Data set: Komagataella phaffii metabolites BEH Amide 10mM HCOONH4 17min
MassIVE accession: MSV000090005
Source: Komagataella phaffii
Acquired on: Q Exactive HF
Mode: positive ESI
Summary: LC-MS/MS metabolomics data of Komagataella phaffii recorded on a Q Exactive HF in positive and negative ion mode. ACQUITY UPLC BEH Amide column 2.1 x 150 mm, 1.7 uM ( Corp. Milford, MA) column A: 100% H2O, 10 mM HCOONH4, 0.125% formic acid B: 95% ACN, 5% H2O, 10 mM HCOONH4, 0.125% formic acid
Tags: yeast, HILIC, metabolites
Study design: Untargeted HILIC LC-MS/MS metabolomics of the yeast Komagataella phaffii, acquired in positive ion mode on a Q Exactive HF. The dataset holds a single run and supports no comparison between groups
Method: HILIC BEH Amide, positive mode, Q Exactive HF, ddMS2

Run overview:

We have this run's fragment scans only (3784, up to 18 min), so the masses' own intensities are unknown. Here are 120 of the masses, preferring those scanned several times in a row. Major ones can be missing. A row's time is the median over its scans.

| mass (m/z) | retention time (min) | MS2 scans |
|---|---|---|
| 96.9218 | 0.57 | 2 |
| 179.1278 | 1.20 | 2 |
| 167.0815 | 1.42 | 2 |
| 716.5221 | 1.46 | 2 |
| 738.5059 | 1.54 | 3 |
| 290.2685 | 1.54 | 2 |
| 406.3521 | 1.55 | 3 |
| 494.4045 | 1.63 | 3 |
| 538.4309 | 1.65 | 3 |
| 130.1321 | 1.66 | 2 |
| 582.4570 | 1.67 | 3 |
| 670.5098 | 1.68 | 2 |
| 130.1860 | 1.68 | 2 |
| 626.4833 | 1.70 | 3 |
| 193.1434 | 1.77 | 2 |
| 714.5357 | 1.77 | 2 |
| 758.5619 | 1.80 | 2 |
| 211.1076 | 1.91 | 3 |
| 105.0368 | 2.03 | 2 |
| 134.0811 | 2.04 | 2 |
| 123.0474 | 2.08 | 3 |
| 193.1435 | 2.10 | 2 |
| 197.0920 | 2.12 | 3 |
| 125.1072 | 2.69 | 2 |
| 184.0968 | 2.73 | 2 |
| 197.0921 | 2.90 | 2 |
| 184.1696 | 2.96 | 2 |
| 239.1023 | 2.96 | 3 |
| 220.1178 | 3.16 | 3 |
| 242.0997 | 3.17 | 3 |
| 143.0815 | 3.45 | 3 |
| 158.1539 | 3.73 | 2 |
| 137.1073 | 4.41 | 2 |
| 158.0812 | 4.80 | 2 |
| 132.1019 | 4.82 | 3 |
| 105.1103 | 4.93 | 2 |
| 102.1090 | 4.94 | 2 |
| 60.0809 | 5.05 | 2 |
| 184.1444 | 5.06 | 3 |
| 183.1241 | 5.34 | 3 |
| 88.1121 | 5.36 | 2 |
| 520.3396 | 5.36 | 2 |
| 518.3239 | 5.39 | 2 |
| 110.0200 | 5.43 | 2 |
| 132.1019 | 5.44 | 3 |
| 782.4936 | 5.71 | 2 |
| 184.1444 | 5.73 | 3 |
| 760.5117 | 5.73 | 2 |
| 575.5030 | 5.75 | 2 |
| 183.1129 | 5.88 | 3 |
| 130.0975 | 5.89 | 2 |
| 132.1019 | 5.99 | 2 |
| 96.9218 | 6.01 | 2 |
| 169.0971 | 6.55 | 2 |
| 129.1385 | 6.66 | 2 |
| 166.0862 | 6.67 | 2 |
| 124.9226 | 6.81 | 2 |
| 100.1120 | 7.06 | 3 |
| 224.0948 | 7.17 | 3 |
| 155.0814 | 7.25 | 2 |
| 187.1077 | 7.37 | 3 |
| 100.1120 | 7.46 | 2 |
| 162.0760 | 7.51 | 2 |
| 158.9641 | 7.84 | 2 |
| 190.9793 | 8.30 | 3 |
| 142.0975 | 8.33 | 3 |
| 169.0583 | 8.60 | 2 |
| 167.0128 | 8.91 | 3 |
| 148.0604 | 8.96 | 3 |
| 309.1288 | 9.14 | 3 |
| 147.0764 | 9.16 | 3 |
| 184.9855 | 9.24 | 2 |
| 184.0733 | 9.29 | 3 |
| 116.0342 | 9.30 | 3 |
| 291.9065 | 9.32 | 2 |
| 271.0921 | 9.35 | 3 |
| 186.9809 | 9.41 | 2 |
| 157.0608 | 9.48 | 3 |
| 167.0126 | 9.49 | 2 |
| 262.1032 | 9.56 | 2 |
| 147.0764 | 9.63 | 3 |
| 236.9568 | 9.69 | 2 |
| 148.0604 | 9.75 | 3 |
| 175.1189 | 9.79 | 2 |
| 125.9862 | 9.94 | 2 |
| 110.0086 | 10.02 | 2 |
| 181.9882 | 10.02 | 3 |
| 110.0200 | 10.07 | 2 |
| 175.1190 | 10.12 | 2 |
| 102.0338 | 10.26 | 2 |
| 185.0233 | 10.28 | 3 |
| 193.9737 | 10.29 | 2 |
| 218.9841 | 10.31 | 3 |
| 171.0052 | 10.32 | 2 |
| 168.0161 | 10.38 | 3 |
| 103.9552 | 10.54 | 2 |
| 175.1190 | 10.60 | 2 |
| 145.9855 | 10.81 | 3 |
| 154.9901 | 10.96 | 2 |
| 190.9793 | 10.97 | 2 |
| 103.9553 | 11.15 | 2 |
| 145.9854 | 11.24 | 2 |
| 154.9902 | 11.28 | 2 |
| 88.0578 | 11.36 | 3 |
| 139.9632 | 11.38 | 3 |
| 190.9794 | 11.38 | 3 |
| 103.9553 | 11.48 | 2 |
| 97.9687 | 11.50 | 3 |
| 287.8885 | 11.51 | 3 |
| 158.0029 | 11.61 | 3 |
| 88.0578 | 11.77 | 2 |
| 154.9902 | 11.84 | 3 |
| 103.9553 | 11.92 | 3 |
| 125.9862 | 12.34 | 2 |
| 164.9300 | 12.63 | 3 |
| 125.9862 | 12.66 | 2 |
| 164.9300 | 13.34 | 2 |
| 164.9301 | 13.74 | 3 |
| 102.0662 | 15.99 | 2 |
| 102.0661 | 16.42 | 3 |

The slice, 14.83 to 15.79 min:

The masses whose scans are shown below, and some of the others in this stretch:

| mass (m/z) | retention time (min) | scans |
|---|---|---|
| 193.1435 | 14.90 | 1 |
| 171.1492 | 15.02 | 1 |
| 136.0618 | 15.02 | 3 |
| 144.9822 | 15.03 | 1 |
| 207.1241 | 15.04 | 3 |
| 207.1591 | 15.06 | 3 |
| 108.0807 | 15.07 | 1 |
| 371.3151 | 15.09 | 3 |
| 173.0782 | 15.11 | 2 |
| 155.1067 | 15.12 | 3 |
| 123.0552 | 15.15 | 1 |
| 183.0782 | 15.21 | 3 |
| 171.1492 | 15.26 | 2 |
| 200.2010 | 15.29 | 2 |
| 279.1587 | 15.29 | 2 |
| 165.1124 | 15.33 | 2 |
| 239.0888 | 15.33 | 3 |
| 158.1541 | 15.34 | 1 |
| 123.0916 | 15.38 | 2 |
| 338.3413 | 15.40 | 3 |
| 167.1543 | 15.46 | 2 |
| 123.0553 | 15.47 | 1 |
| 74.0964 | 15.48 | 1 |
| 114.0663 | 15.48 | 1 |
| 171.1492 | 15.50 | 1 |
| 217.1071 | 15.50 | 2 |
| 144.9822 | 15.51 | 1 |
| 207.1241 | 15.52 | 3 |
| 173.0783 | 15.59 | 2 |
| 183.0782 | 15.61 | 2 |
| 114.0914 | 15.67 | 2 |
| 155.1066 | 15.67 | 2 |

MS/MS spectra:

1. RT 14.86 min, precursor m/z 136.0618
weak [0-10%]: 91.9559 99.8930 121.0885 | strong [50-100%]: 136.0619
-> Ion formula probably C5H6N5+.

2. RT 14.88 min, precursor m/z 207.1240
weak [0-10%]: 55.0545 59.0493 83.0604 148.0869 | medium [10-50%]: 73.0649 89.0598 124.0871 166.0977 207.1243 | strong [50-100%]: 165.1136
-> Composition C10H15N4O+; not identified further.
Peak formulas, by exact mass: m/z 55.0545 C4H7+; m/z 73.0649 C4H9O+; m/z 83.0604 C4H7N2+; m/z 124.0871 C6H10N3+ loss of C4H5NO; m/z 148.0869 C8H10N3+ loss of C2H5NO; m/z 165.1136 C8H13N4+ loss of C2H2O; m/z 166.0977 C8H12N3O+ loss of C2H3N; m/z 207.1243 C10H15N4O+ (precursor)

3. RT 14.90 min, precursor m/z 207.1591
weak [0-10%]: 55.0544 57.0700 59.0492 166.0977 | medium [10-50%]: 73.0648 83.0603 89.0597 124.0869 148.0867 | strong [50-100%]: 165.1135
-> C10H23O4+; most likely C10H22O4 as [M+H]+. No structure assigned.

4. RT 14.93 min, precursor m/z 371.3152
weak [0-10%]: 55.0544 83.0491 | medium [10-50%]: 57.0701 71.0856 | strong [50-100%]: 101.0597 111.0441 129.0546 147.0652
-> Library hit: Di(2-ethylhexyl) adipate; C22H42O4; [M+H]+; CCCCC(CC)COC(=O)CCCCC(=O)OCC(CC)CCCC. Compound class: Lipids and lipid-like molecules > Fatty Acyls.
Peak formulas, by exact mass: m/z 55.0544 C4H7+; m/z 57.0701 C4H9+ (piece *CCCC); m/z 71.0856 C5H11+; m/z 83.0491 C5H7O+; m/z 101.0597 C5H9O2+; m/z 111.0441 C6H7O2+; m/z 129.0546 C6H9O3+; m/z 147.0652 C6H11O4+

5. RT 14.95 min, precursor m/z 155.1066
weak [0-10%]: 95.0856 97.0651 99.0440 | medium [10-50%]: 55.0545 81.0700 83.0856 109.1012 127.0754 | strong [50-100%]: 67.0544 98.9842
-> C9H15O2+; most likely C9H14O2 as [M+H]+. No structure assigned.
Peak formulas, by exact mass: m/z 55.0545 C4H7+; m/z 67.0544 C5H7+ loss of C4H8O2; m/z 81.0700 C6H9+ loss of C3H6O2; m/z 83.0856 C6H11+ loss of C3H4O2; m/z 95.0856 C7H11+ loss of C2H4O2; m/z 97.0651 C6H9O+ loss of C3H6O; m/z 99.0440 C5H7O2+ loss of C4H8; m/z 109.1012 C8H13+ loss of CH2O2; m/z 127.0754 C7H11O2+ loss of C2H4

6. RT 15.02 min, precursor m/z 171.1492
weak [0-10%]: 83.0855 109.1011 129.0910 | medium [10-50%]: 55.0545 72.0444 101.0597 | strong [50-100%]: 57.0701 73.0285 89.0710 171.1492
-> C9H19N2O+; most likely C9H18N2O as [M+H]+. No structure assigned.
Structure candidates for C9H18N2O [M+H]+, most likely first: 27% 3-Cyclohexyl-1,1-dimethylurea, CN(C)C(=O)NC1CCCCC1; 5% N,N,4,4,6-pentamethyl-5,6-dihydro-1,3-oxazin-2-amine, CC1CC(C)(C)N=C(N(C)C)O1; 68% none of these
Peak formulas, by exact mass: m/z 55.0545 C4H7+; m/z 57.0701 C4H9+; m/z 72.0444 C3H6NO+ loss of C6H13N; m/z 83.0855 C6H11+ loss of C3H8N2O; m/z 89.0710 C3H9N2O+ loss of C6H10; m/z 109.1011 C8H13+ loss of CH6N2O; m/z 171.1492 C9H19N2O+ (precursor)

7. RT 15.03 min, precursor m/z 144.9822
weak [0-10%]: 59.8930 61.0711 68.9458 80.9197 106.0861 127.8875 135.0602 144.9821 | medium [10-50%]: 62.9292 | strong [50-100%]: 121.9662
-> Reads as inorganic or metal-containing ion.

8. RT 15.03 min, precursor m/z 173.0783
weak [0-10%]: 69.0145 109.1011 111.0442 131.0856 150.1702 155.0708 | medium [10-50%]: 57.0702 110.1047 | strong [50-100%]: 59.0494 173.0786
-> Ion formula probably C6H14NaO4+.
Peak formulas, by exact mass: m/z 57.0702 C4H9+; m/z 59.0494 C3H7O+; m/z 173.0786 C6H14NaO4+ (precursor)

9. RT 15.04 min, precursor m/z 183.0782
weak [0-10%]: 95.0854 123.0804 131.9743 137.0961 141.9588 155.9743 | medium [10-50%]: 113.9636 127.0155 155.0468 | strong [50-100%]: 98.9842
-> [M+H]+ of C6H15O4P; best candidate, uncertain: Triethyl phosphate, CCOP(=O)(OCC)OCC. This spectrum alone may not be enough to confirm it.
Structure candidates for C6H15O4P [M+H]+, most likely first: 68% Triethyl phosphate, CCOP(=O)(OCC)OCC; 32% none of these
Peak formulas, by exact mass: m/z 98.9842 H4O4P+ loss of C6H12; m/z 127.0155 C2H8O4P+ loss of C4H8; m/z 155.0468 C4H12O4P+ loss of C2H4

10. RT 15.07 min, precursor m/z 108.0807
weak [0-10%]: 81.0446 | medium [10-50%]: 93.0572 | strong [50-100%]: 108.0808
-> C7H10N+; most likely C7H9N as [M+H]+. No structure assigned.
Structure candidates for C7H9N [M+H]+, most likely first: 14% N-Methylaniline, CNc1ccccc1; 7% 4-Methylaniline, Cc1ccc(N)cc1; 6% 2-ethylpyridine, CCc1ccccn1; 5% 2,4-Lutidine, Cc1ccnc(C)c1; 68% none of these
Peak formulas, by exact mass: m/z 93.0572 C6H7N+•; m/z 108.0808 C7H10N+ (precursor)

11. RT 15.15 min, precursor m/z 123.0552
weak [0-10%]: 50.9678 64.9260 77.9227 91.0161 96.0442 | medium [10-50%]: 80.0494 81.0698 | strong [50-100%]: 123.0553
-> Composition C6H7N2O+; not identified further. A better scan would help confirm this.

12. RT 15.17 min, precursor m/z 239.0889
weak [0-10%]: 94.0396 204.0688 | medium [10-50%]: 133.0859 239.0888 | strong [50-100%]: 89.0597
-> Ion formula probably C10H16NaO5+.
Structure candidates for C10H16O5 [M+Na]+, most likely first: 12% CC1(C)OC2C(O)C3OC3C(CO)C2O1; 88% none of these
Peak formulas, by exact mass: m/z 89.0597 C4H9O2+; m/z 133.0859 C6H13O3+; m/z 239.0888 C10H16NaO5+ (precursor)

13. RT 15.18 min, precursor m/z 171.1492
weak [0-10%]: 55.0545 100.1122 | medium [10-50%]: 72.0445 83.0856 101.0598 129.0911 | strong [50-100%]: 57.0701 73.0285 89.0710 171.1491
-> C9H19N2O+; most likely C9H18N2O as [M+H]+. No structure assigned.
Structure candidates for C9H18N2O [M+H]+, most likely first: 27% 3-Cyclohexyl-1,1-dimethylurea, CN(C)C(=O)NC1CCCCC1; 5% N,N,4,4,6-pentamethyl-5,6-dihydro-1,3-oxazin-2-amine, CC1CC(C)(C)N=C(N(C)C)O1; 68% none of these
Peak formulas, by exact mass: m/z 55.0545 C4H7+; m/z 57.0701 C4H9+; m/z 72.0445 C3H6NO+ loss of C6H13N; m/z 83.0856 C6H11+ loss of C3H8N2O; m/z 89.0710 C3H9N2O+ loss of C6H10; m/z 100.1122 C6H14N+ loss of C3H5NO; m/z 171.1491 C9H19N2O+ (precursor)

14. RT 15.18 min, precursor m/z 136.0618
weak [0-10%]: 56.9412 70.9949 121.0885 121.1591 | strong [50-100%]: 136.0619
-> Ion formula probably C5H6N5+.

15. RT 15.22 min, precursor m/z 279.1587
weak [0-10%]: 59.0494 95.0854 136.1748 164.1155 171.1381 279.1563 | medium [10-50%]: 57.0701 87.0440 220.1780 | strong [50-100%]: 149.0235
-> C16H23O4+; most likely C16H22O4 as [M+H]+. No structure assigned. Likely class: Benzene and substituted derivatives.
Peak formulas, by exact mass: m/z 57.0701 C4H9+; m/z 59.0494 C3H7O+; m/z 87.0440 C4H7O2+; m/z 95.0854 C7H11+; m/z 149.0235 C8H5O3+; m/z 171.1381 C10H19O2+; m/z 279.1563 C16H23O4+ (precursor)

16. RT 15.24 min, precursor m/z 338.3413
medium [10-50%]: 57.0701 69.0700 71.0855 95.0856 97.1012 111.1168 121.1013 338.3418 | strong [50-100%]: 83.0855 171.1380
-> Composition C22H44NO+; not identified further.
Peak formulas, by exact mass: m/z 57.0701 C4H9+; m/z 69.0700 C5H9+; m/z 71.0855 C5H11+; m/z 83.0855 C6H11+; m/z 95.0856 C7H11+; m/z 97.1012 C7H13+; m/z 111.1168 C8H15+; m/z 121.1013 C9H13+; m/z 338.3418 C22H44NO+ (precursor)

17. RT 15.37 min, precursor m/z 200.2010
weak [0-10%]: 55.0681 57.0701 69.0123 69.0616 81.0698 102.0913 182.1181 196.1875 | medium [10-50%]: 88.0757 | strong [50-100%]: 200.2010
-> C12H26NO+; most likely C12H25NO as [M+H]+. No structure assigned.
Structure candidates for C12H25NO [M+H]+, most likely first: 49% Dodecanamide, CCCCCCCCCCCC(N)=O; 51% none of these
Peak formulas, by exact mass: m/z 57.0701 C4H9+; m/z 81.0698 C6H9+; m/z 88.0757 C4H10NO+; m/z 102.0913 C5H12NO+ loss of C7H14; m/z 200.2010 C12H26NO+ (precursor)

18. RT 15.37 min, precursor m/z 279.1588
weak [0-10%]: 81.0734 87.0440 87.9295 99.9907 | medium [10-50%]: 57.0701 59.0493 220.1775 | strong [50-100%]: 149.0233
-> [M+H]+ of C16H22O4; a weak lead is Dibutyl phthalate, CCCCOC(=O)c1ccccc1C(=O)OCCCC or something close to it. Likely class: Benzene and substituted derivatives.
Peak formulas, by exact mass: m/z 57.0701 C4H9+; m/z 59.0493 C3H7O+; m/z 87.0440 C4H7O2+; m/z 149.0233 C8H5O3+

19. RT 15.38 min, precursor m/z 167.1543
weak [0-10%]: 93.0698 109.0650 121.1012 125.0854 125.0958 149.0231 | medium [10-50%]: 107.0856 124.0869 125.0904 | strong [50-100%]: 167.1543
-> Ion formula probably C10H19N2+. This spectrum alone may not be enough to confirm it.

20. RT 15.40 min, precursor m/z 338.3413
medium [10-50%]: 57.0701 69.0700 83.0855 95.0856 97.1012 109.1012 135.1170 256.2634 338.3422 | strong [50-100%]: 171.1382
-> Composition C22H44NO+; not identified further.
Peak formulas, by exact mass: m/z 57.0701 C4H9+; m/z 69.0700 C5H9+; m/z 83.0855 C6H11+; m/z 95.0856 C7H11+; m/z 97.1012 C7H13+; m/z 109.1012 C8H13+; m/z 135.1170 C10H15+; m/z 256.2634 C16H34NO+ loss of C6H10; m/z 338.3422 C22H44NO+ (precursor)

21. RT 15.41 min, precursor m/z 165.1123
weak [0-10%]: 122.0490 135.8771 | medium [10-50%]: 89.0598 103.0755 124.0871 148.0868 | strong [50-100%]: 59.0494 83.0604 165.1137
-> Possibly a dimer of the ion at 83.0604. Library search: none. Formula: undetermined. Losses from the precursor: NH3 to 148.0868. Small ions: 148.0868 C8H10N3+, 124.0871 C6H10N3+, 103.0755 C5H11O2+, 89.0598 C4H9O2+, 83.0604 C4H7N2+, 59.0494 C3H7O+. Commonly read as 89.0598 (polyethylene glycol unit), though other structures fit.

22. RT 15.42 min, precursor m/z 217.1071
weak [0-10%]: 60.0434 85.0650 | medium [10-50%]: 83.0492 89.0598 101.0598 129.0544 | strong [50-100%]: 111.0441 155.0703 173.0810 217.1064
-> [M+H]+ of C10H16O5; a weak lead is Lactone G (AA-DEG), O=C1CCCCC(=O)OCCOCCO1 or something close to it.
Structure candidates for C10H16O5 [M+H]+, most likely first: 31% Lactone G (AA-DEG), O=C1CCCCC(=O)OCCOCCO1; 69% none of these
Peak formulas, by exact mass: m/z 83.0492 C5H7O+; m/z 85.0650 C5H9O+; m/z 89.0598 C4H9O2+; m/z 101.0598 C5H9O2+; m/z 111.0441 C6H7O2+; m/z 129.0544 C6H9O3+ loss of C4H8O2; m/z 155.0703 C8H11O3+ loss of C2H6O2; m/z 173.0810 C8H13O4+ loss of C2H4O; m/z 217.1064 C10H17O5+ (precursor)

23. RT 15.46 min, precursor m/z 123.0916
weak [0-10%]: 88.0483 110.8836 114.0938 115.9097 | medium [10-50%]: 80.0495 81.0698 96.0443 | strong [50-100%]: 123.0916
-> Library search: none. Formula: undetermined. Small ions: 81.0698 C6H9+, 80.0495 C5H6N+.

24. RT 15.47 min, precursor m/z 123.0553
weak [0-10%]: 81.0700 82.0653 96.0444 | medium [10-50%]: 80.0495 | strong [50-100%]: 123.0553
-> [M+H]+ of C6H6N2O; a weak lead is Nicotinamide, NC(=O)c1cccnc1 or something close to it. Likely class: Pyridines and derivatives.
Structure candidates for C6H6N2O [M+H]+, most likely first: 37% Nicotinamide, NC(=O)c1cccnc1; 15% Isonicotinamide, NC(=O)c1ccncc1; 48% none of these
Peak formulas, by exact mass: m/z 80.0495 C5H6N+ loss of HNCO; m/z 96.0444 C5H6NO+ loss of HCN; m/z 123.0553 C6H7N2O+ (precursor)

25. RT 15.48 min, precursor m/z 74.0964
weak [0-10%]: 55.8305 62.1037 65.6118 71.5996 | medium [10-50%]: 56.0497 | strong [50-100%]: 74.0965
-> Composition C4H12N+; not identified further. May be an in-source fragment.

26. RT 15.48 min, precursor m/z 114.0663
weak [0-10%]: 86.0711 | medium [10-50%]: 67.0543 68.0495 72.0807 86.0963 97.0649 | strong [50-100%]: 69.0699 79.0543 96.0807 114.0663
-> Ion formula probably C4H8N3O+.

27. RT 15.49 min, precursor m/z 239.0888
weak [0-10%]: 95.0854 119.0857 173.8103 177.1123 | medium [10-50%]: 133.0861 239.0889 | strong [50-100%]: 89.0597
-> [M+Na]+ of C10H16O5; best candidate, uncertain: Lactone G (AA-DEG), O=C1CCCCC(=O)OCCOCCO1. This ion alone may not settle the call.
Peak formulas, by exact mass: m/z 89.0597 C4H9O2+; m/z 133.0861 C6H13O3+; m/z 239.0889 C10H16NaO5+ (precursor)

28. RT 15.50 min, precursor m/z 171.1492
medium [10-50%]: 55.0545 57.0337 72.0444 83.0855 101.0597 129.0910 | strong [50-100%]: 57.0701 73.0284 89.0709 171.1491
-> C9H19N2O+; most likely C9H18N2O as [M+H]+. No structure assigned.
Structure candidates for C9H18N2O [M+H]+, most likely first: 27% 3-Cyclohexyl-1,1-dimethylurea, CN(C)C(=O)NC1CCCCC1; 5% N,N,4,4,6-pentamethyl-5,6-dihydro-1,3-oxazin-2-amine, CC1CC(C)(C)N=C(N(C)C)O1; 68% none of these
Peak formulas, by exact mass: m/z 55.0545 C4H7+; m/z 57.0337 C3H5O+; m/z 57.0701 C4H9+; m/z 72.0444 C3H6NO+ loss of C6H13N; m/z 83.0855 C6H11+ loss of C3H8N2O; m/z 89.0709 C3H9N2O+ loss of C6H10; m/z 171.1491 C9H19N2O+ (precursor)

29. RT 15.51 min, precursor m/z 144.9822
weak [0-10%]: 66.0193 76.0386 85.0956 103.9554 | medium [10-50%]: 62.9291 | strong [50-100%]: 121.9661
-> Reads as inorganic or metal-containing ion.

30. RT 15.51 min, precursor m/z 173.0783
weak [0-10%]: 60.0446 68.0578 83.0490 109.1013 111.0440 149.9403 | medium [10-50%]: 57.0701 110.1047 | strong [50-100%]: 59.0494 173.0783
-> Ion formula probably C6H14NaO4+.
Peak formulas, by exact mass: m/z 57.0701 C4H9+; m/z 59.0494 C3H7O+; m/z 83.0490 C5H7O+; m/z 173.0783 C6H14NaO4+ (precursor)

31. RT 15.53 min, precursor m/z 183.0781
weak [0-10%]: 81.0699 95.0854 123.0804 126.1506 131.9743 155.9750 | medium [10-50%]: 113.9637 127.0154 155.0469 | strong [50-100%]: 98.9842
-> [M+H]+ of C6H15O4P; best candidate, uncertain: Triethyl phosphate, CCOP(=O)(OCC)OCC. This spectrum alone may not be enough to confirm it.
Structure candidates for C6H15O4P [M+H]+, most likely first: 67% Triethyl phosphate, CCOP(=O)(OCC)OCC; 33% none of these
Peak formulas, by exact mass: m/z 81.0699 C6H9+; m/z 98.9842 H4O4P+ loss of C6H12; m/z 127.0154 C2H8O4P+ loss of C4H8; m/z 155.0469 C4H12O4P+ loss of C2H4

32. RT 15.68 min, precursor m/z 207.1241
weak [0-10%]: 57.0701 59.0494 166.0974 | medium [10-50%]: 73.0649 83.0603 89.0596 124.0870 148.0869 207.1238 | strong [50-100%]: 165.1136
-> Composition C10H15N4O+; not identified further.
Peak formulas, by exact mass: m/z 57.0701 C4H9+; m/z 59.0494 C3H7O+; m/z 73.0649 C4H9O+; m/z 83.0603 C4H7N2+; m/z 124.0870 C6H10N3+ loss of C4H5NO; m/z 148.0869 C8H10N3+ loss of C2H5NO; m/z 165.1136 C8H13N4+ loss of C2H2O; m/z 166.0974 C8H12N3O+ loss of C2H3N; m/z 207.1238 C10H15N4O+ (precursor)

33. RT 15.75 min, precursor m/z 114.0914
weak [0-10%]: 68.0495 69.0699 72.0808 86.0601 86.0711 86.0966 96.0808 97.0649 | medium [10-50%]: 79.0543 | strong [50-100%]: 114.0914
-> Composition C6H12NO+; not identified further.
Peak formulas, by exact mass: m/z 68.0495 C4H6N+ loss of C2H6O; m/z 69.0699 C5H9+ loss of CH3NO; m/z 72.0808 C4H10N+ loss of C2H2O; m/z 79.0543 C6H7+ loss of H2O + NH3; m/z 86.0601 C4H8NO+ loss of C2H4; m/z 86.0966 C5H12N+ loss of CO; m/z 96.0808 C6H10N+ loss of H2O; m/z 97.0649 C6H9O+ loss of NH3; m/z 114.0914 C6H12NO+ (precursor)

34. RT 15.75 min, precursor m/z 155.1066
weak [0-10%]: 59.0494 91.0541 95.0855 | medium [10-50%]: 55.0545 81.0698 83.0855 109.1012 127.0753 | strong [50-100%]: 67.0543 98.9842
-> C9H15O2+; most likely C9H14O2 as [M+H]+. No structure assigned.
Peak formulas, by exact mass: m/z 55.0545 C4H7+; m/z 59.0494 C3H7O+ loss of C6H8O; m/z 67.0543 C5H7+ loss of C4H8O2; m/z 81.0698 C6H9+ loss of C3H6O2; m/z 83.0855 C6H11+ loss of C3H4O2; m/z 91.0541 C7H7+; m/z 95.0855 C7H11+ loss of C2H4O2; m/z 109.1012 C8H13+ loss of CH2O2; m/z 127.0753 C7H11O2+ loss of C2H4

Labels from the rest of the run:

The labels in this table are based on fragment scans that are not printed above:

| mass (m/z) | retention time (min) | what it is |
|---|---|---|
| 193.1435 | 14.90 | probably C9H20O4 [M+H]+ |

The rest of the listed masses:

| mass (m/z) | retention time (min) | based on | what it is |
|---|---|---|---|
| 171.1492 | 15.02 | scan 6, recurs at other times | probably C9H18N2O [M+H]+ (perhaps background, or a peak's tail) |
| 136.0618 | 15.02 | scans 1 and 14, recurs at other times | tentatively C5H6N5+ (perhaps background, or a peak's tail) |
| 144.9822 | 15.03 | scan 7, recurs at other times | probably an inorganic or metal-containing ion (perhaps background, or a peak's tail) |
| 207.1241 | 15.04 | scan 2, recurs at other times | C10H15N4O+ (perhaps background, or a peak's tail) |
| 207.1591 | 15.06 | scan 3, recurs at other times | probably C10H22O4 [M+H]+ (perhaps background, or a peak's tail) |
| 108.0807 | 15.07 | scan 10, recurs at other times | probably C7H9N [M+H]+ (perhaps background, or a peak's tail) |
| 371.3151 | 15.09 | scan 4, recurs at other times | putatively Di(2-ethylhexyl) adipate, C22H42O4 [M+H]+, usually a lab contaminant (perhaps background, or a peak's tail) |
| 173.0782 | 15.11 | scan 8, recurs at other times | tentatively C6H14NaO4+ (perhaps background, or a peak's tail) |
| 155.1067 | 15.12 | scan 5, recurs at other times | probably C9H14O2 [M+H]+ (perhaps background, or a peak's tail) |
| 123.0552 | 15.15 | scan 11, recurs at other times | probably C6H7N2O+ (perhaps background, or a peak's tail) |
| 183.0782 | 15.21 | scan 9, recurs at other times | tentatively Triethyl phosphate, C6H15O4P [M+H]+, usually a lab contaminant (perhaps background, or a peak's tail) |
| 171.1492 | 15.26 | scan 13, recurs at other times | probably C9H18N2O [M+H]+ (perhaps background, or a peak's tail) |
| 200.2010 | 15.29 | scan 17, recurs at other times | probably C12H25NO [M+H]+ (perhaps background, or a peak's tail) |
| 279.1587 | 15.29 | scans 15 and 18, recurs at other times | tentatively Dibutyl phthalate or an isomer, C16H22O4 [M+H]+, usually a lab contaminant (perhaps background, or a peak's tail) |
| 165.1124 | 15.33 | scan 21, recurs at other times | no label (perhaps background, or a peak's tail) |
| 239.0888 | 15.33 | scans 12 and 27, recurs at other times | tentatively Lactone G (AA-DEG), C10H16O5 [M+Na]+, usually a lab contaminant (perhaps background, or a peak's tail) |
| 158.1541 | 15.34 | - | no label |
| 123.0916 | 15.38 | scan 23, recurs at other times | no label (perhaps background, or a peak's tail) |
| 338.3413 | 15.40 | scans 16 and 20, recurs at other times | C22H44NO+ (perhaps background, or a peak's tail) |
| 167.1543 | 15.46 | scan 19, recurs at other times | tentatively C10H19N2+ (perhaps background, or a peak's tail) |
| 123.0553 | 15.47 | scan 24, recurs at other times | tentatively Nicotinamide or an isomer, C6H6N2O [M+H]+ (perhaps background, or a peak's tail) |
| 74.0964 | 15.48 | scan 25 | probably C4H12N+ |
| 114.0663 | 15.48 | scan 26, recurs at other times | tentatively C4H8N3O+ (perhaps background, or a peak's tail) |
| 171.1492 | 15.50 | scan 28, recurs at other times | probably C9H18N2O [M+H]+ (perhaps background, or a peak's tail) |
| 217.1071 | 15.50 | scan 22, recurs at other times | tentatively Lactone G (AA-DEG) or an isomer, C10H16O5 [M+H]+, usually a lab contaminant (perhaps background, or a peak's tail) |
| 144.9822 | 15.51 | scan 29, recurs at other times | probably an inorganic or metal-containing ion (perhaps background, or a peak's tail) |
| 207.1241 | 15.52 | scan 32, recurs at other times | C10H15N4O+ (perhaps background, or a peak's tail) |
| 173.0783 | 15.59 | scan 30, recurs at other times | tentatively C6H14NaO4+ (perhaps background, or a peak's tail) |
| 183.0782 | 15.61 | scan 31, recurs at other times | tentatively Triethyl phosphate, C6H15O4P [M+H]+, usually a lab contaminant (perhaps background, or a peak's tail) |
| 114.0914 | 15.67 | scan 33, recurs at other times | C6H12NO+ (perhaps background, or a peak's tail) |
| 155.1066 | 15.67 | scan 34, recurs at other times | probably C9H14O2 [M+H]+ (perhaps background, or a peak's tail) |